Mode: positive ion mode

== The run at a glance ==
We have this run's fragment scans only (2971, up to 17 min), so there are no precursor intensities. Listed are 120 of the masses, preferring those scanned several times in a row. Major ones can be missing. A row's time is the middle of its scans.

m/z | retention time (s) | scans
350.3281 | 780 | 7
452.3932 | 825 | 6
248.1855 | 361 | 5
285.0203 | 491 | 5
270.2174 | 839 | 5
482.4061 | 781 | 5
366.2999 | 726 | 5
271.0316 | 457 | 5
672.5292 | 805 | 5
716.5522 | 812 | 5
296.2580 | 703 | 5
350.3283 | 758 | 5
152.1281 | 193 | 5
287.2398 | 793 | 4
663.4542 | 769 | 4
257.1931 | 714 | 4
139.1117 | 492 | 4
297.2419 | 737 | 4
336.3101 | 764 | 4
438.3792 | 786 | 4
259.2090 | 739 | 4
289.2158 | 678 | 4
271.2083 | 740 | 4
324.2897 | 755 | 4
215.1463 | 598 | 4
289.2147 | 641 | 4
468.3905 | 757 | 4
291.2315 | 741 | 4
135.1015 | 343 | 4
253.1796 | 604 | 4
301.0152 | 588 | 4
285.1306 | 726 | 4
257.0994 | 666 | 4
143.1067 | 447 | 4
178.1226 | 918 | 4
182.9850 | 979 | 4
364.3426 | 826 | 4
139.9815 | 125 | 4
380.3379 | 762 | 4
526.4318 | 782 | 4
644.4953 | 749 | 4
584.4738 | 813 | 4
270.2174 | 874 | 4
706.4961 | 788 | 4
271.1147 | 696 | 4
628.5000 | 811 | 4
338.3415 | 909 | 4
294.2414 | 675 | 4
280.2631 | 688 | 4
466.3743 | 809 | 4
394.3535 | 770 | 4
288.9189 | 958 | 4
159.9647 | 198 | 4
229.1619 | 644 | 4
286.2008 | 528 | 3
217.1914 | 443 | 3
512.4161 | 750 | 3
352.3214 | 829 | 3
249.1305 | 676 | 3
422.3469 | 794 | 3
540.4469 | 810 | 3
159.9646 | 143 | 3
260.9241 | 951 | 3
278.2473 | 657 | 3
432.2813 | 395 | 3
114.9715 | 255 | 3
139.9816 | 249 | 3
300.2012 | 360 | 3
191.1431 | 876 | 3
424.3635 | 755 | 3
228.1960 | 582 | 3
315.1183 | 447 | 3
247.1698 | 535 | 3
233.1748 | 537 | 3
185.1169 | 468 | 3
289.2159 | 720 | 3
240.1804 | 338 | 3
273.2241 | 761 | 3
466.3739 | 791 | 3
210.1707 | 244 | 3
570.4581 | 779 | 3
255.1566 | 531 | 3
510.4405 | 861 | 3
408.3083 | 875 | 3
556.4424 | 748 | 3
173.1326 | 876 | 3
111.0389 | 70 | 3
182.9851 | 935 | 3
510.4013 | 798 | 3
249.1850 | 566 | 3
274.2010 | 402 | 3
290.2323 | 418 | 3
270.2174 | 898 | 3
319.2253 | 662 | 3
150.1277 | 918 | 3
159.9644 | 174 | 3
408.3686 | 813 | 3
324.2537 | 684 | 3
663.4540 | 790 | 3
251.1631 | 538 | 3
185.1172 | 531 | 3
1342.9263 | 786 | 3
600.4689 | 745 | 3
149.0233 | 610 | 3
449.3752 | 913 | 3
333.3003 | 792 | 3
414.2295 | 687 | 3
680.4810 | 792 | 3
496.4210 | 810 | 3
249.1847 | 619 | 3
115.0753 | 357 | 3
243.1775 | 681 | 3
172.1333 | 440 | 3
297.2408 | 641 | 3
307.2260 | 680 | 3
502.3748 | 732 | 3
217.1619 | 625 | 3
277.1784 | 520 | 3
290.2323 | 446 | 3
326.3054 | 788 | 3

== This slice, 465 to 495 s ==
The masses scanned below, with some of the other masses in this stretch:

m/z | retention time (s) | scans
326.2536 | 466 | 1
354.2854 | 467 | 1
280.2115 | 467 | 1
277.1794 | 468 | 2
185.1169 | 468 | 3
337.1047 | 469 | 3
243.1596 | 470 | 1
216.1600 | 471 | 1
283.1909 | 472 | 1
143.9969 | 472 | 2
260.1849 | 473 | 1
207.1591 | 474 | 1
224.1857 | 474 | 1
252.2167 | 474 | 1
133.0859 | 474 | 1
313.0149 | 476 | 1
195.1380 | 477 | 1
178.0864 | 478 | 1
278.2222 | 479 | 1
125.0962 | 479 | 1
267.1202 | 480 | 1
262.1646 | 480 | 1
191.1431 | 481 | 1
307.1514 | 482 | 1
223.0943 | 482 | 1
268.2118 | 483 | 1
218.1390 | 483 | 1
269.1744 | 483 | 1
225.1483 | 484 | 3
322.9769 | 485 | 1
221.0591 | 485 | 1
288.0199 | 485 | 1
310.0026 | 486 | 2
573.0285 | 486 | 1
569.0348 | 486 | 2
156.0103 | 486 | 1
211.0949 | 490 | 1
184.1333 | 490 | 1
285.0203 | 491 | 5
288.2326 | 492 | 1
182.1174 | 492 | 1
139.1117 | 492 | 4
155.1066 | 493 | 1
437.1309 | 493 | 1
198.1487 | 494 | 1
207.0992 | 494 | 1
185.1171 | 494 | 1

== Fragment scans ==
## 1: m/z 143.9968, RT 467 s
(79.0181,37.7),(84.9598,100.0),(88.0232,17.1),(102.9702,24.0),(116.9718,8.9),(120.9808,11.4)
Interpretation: Probably not a sample metabolite as such: calcium adduct ion, CaC3H6NO3+. Confidence 0.58.

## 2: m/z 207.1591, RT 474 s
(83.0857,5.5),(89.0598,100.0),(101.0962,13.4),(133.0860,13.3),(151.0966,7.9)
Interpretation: Ion formula C10H23O4+; adduct and structure open. Confidence 1.00. Likely class: Organooxygen compounds.

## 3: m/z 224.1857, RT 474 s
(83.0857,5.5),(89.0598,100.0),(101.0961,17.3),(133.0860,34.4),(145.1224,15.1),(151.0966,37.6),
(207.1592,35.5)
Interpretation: Best structure, with high confidence: Triethylene glycol monobutyl ether, CCCCOCCOCCOCCO (C10H22O4, [M+NH4]+). Confidence 0.96.
Structure candidates for C10H22O4 [M+NH4]+, most likely first: Triethylene glycol monobutyl ether, CCCCOCCOCCOCCO: 0.96; not listed: 0.04

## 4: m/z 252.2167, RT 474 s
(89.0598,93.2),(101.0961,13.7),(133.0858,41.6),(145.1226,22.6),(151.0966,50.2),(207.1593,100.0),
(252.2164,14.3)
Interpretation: C12H30NO4+; most likely C12H26O4 as [M+NH4]+. No structure assigned. Confidence 0.96.

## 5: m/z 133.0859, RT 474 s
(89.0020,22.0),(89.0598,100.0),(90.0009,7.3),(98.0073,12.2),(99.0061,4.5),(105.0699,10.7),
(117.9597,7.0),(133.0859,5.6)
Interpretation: Ion formula C6H13O3+; adduct and structure open. Possibly formed in the source. Confidence 1.00.

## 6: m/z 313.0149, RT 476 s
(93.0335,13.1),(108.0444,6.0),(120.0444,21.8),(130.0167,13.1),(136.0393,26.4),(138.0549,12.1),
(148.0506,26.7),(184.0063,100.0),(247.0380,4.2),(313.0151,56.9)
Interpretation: C11H10ClN4O3S+; most likely C11H9ClN4O3S as [M+H]+. No structure assigned. Confidence 1.00.
Structure candidates for C11H9ClN4O3S [M+H]+, most likely first: N-[4-[(6-chloropyridazin-3-yl)sulfamoyl]phenyl]formamide, O=CNc1ccc(S(=O)(=O)Nc2ccc(Cl)nn2)cc1 (in silico): 0.23; not listed: 0.77

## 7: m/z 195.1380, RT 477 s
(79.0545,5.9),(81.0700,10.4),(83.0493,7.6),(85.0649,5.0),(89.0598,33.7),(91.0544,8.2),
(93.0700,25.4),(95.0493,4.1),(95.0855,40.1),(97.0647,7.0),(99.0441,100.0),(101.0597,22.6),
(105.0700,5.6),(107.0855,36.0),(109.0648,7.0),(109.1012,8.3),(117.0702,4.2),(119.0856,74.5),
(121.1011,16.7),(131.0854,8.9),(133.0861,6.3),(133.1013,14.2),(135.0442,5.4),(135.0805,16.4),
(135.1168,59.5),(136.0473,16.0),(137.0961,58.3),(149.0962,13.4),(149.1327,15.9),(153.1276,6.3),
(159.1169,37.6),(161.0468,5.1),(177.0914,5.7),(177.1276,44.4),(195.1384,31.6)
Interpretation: Ion formula C12H19O2+; adduct and structure open. Confidence 1.00.

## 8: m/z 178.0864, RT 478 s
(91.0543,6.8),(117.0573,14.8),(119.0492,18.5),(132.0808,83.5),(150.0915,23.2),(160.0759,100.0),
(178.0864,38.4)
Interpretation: C10H12NO2+; most likely C10H11NO2 as [M+H]+. No structure assigned. Confidence 0.82.

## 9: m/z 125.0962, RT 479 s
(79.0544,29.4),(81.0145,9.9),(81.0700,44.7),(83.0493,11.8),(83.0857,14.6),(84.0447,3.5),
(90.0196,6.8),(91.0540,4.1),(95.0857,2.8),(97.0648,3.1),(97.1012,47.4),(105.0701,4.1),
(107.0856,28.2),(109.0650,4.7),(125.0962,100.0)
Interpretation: Ion formula C8H13O+; adduct and structure open. Confidence 1.00.

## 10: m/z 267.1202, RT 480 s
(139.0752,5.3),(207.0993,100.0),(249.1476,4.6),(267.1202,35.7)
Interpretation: C12H20NaO5+; most likely C12H20O5 as [M+Na]+. No structure assigned. Confidence 0.91.

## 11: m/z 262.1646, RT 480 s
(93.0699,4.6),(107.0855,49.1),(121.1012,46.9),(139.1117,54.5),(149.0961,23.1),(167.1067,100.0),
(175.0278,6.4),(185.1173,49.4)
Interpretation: Elutes with scan 10, and together they fit one molecule, C12H20O5, as [M+Na]+ there and [M+NH4]+ here. So this ion is probably C12H24NO5+.

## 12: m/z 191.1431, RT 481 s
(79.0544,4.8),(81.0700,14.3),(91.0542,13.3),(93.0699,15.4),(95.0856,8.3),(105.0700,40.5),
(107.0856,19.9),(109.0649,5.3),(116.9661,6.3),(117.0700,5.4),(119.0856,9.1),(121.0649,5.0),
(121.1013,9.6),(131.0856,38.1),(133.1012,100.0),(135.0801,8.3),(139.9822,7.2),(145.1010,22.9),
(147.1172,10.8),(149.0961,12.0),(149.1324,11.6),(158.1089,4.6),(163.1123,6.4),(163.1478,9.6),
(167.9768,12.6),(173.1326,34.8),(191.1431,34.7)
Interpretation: Ion formula C13H19O+; adduct and structure open. Confidence 1.00.

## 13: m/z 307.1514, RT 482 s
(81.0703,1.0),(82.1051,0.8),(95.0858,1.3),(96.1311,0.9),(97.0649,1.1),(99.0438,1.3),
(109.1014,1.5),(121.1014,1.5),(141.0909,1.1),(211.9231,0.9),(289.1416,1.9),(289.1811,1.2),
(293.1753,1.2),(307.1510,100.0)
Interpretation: Ion formula C15H24NaO5+; adduct and structure open. Confidence 0.90.
Structure candidates for C15H24O5 [M+Na]+, most likely first: CCCCC(C)CCCC1=C(O)C(CC(=O)O)OC1=O: 0.16; not listed: 0.84

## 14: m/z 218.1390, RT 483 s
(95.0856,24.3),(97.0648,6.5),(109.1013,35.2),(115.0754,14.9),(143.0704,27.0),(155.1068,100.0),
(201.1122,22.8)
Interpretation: Ion formula C10H20NO4+; adduct and structure open. Confidence 1.00.

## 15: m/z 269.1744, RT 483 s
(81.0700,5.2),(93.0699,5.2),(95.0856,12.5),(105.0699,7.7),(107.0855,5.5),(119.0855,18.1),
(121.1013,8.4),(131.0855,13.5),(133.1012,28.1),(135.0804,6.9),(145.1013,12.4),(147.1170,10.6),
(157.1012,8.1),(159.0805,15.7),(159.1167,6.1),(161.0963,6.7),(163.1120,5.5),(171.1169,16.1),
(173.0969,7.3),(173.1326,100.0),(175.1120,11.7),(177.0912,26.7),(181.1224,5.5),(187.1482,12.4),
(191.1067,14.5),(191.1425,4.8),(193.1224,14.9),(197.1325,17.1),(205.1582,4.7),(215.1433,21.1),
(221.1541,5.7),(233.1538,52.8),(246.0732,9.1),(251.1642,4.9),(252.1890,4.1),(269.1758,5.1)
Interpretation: C15H25O4+; most likely C15H24O4 as [M+H]+. No structure assigned. Confidence 0.95.

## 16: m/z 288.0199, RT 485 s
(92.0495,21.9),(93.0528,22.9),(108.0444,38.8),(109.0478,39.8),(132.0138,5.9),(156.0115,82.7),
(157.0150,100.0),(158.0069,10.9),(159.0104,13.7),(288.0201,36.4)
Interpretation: Likely Cc1onc(NS(=O)(=O)c2ccc(N)cc2)c1Cl (C10H10ClN3O3S, [M+H]+). Confidence 0.73.
Structure candidates for C10H10ClN3O3S [M+H]+, most likely first: Cc1onc(NS(=O)(=O)c2ccc(N)cc2)c1Cl: 0.73; not listed: 0.27

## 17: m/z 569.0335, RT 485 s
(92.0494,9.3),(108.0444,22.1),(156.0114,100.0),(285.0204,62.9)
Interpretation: Ion formula C20H19Cl2N8O4S2+; adduct and structure open. Confidence 1.00.

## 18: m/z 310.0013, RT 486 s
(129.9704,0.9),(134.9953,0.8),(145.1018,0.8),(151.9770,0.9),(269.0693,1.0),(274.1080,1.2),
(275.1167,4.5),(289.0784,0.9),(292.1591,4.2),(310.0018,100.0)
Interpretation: Appears at about the same time as scan 16, and the two masses fit one molecule, C10H10ClN3O3S, as [M+H]+ there and [M+Na]+ here. That would make the ion C10H10ClN3NaO3S+.

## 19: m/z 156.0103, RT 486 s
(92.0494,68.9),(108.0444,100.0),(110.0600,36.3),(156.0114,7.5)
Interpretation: [M+H-H2O]+ of C6H7NO3S: Sulfanilic acid, Nc1ccc(S(=O)(=O)O)cc1, or an isomer much like it. Confidence 0.91.
Structure candidates for C6H7NO3S [M+H-H2O]+, most likely first: Sulfanilic acid, Nc1ccc(S(=O)(=O)O)cc1: 0.48; not listed: 0.52

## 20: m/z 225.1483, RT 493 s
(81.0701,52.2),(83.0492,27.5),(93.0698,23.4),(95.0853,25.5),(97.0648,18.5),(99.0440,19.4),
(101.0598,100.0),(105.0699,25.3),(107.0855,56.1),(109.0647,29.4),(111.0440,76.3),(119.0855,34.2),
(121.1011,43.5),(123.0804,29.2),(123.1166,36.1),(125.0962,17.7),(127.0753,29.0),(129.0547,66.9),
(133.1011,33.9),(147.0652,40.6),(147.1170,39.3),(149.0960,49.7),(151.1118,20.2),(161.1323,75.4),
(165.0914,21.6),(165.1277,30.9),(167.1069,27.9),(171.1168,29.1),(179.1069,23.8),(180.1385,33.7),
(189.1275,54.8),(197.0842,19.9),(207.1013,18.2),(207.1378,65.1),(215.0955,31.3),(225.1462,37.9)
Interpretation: Ion formula C13H21O3+; adduct and structure open. Confidence 0.99.

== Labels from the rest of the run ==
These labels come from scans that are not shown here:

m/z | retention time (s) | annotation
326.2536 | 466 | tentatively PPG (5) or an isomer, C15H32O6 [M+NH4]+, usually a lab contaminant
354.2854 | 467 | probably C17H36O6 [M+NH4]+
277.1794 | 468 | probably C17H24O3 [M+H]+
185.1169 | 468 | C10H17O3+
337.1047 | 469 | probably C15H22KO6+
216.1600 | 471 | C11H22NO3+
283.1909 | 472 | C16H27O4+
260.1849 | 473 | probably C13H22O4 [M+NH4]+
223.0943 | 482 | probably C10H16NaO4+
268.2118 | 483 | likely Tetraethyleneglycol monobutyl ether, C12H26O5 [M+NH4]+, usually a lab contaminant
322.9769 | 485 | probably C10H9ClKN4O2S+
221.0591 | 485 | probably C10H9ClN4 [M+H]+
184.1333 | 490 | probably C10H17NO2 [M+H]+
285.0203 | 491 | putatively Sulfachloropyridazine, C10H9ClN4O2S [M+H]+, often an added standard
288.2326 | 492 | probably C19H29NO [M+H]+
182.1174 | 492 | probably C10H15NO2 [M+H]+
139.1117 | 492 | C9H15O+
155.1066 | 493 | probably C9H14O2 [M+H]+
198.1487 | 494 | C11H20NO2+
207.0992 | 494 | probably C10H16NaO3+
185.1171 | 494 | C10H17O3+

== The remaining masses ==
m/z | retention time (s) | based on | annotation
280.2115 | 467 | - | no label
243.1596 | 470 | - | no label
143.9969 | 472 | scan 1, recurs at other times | probably a calcium adduct ion (perhaps background, or a peak's tail)
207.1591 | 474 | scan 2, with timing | probably [M+H]+ of the molecule that gives 224.1857 (Triethylene glycol monobutyl ether), usually a lab contaminant
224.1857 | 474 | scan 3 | Triethylene glycol monobutyl ether, C10H22O4 [M+NH4]+, usually a lab contaminant
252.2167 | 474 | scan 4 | probably C12H26O4 [M+NH4]+
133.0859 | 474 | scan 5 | C6H13O3+
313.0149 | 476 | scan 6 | probably C11H9ClN4O3S [M+H]+
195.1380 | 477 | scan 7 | C12H19O2+
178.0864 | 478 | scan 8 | probably C10H11NO2 [M+H]+
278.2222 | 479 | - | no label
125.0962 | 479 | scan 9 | C8H13O+
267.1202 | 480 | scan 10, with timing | probably [M+Na]+ of the molecule that gives 262.1646 (C12H20O5)
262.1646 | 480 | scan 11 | probably C12H20O5 [M+NH4]+
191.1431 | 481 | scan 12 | C13H19O+
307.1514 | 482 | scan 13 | C15H24NaO5+
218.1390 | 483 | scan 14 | C10H20NO4+
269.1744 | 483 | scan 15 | probably C15H24O4 [M+H]+
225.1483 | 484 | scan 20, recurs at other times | C13H21O3+ (perhaps background, or a peak's tail)
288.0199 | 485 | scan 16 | likely Cc1onc(NS(=O)(=O)c2ccc(N)cc2)c1Cl, C10H10ClN3O3S [M+H]+, often an added standard
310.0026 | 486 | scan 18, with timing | probably [M+Na]+ of the molecule that gives 288.0199 (likely Cc1onc(NS(=O)(=O)c2ccc(N)cc2)c1Cl), often an added standard
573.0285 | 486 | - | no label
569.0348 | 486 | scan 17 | C20H19Cl2N8O4S2+
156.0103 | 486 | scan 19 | Sulfanilic acid or an isomer, C6H7NO3S [M+H-H2O]+, usually a lab contaminant
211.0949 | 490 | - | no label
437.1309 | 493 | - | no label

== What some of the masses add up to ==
- At 474 s, 2 masses probably come from one molecule, Triethylene glycol monobutyl ether (C10H22O4), usually a lab contaminant: 224.1857 [M+NH4]+ and 207.1591 [M+H]+.
- At 480 s, 2 masses probably come from one molecule, C12H20O5: 262.1646 [M+NH4]+ and 267.1202 [M+Na]+.
- At 485 s, 2 masses probably come from one molecule, likely Cc1onc(NS(=O)(=O)c2ccc(N)cc2)c1Cl (C10H10ClN3O3S), often an added standard: 288.0199 [M+H]+ and 310.0026 [M+Na]+.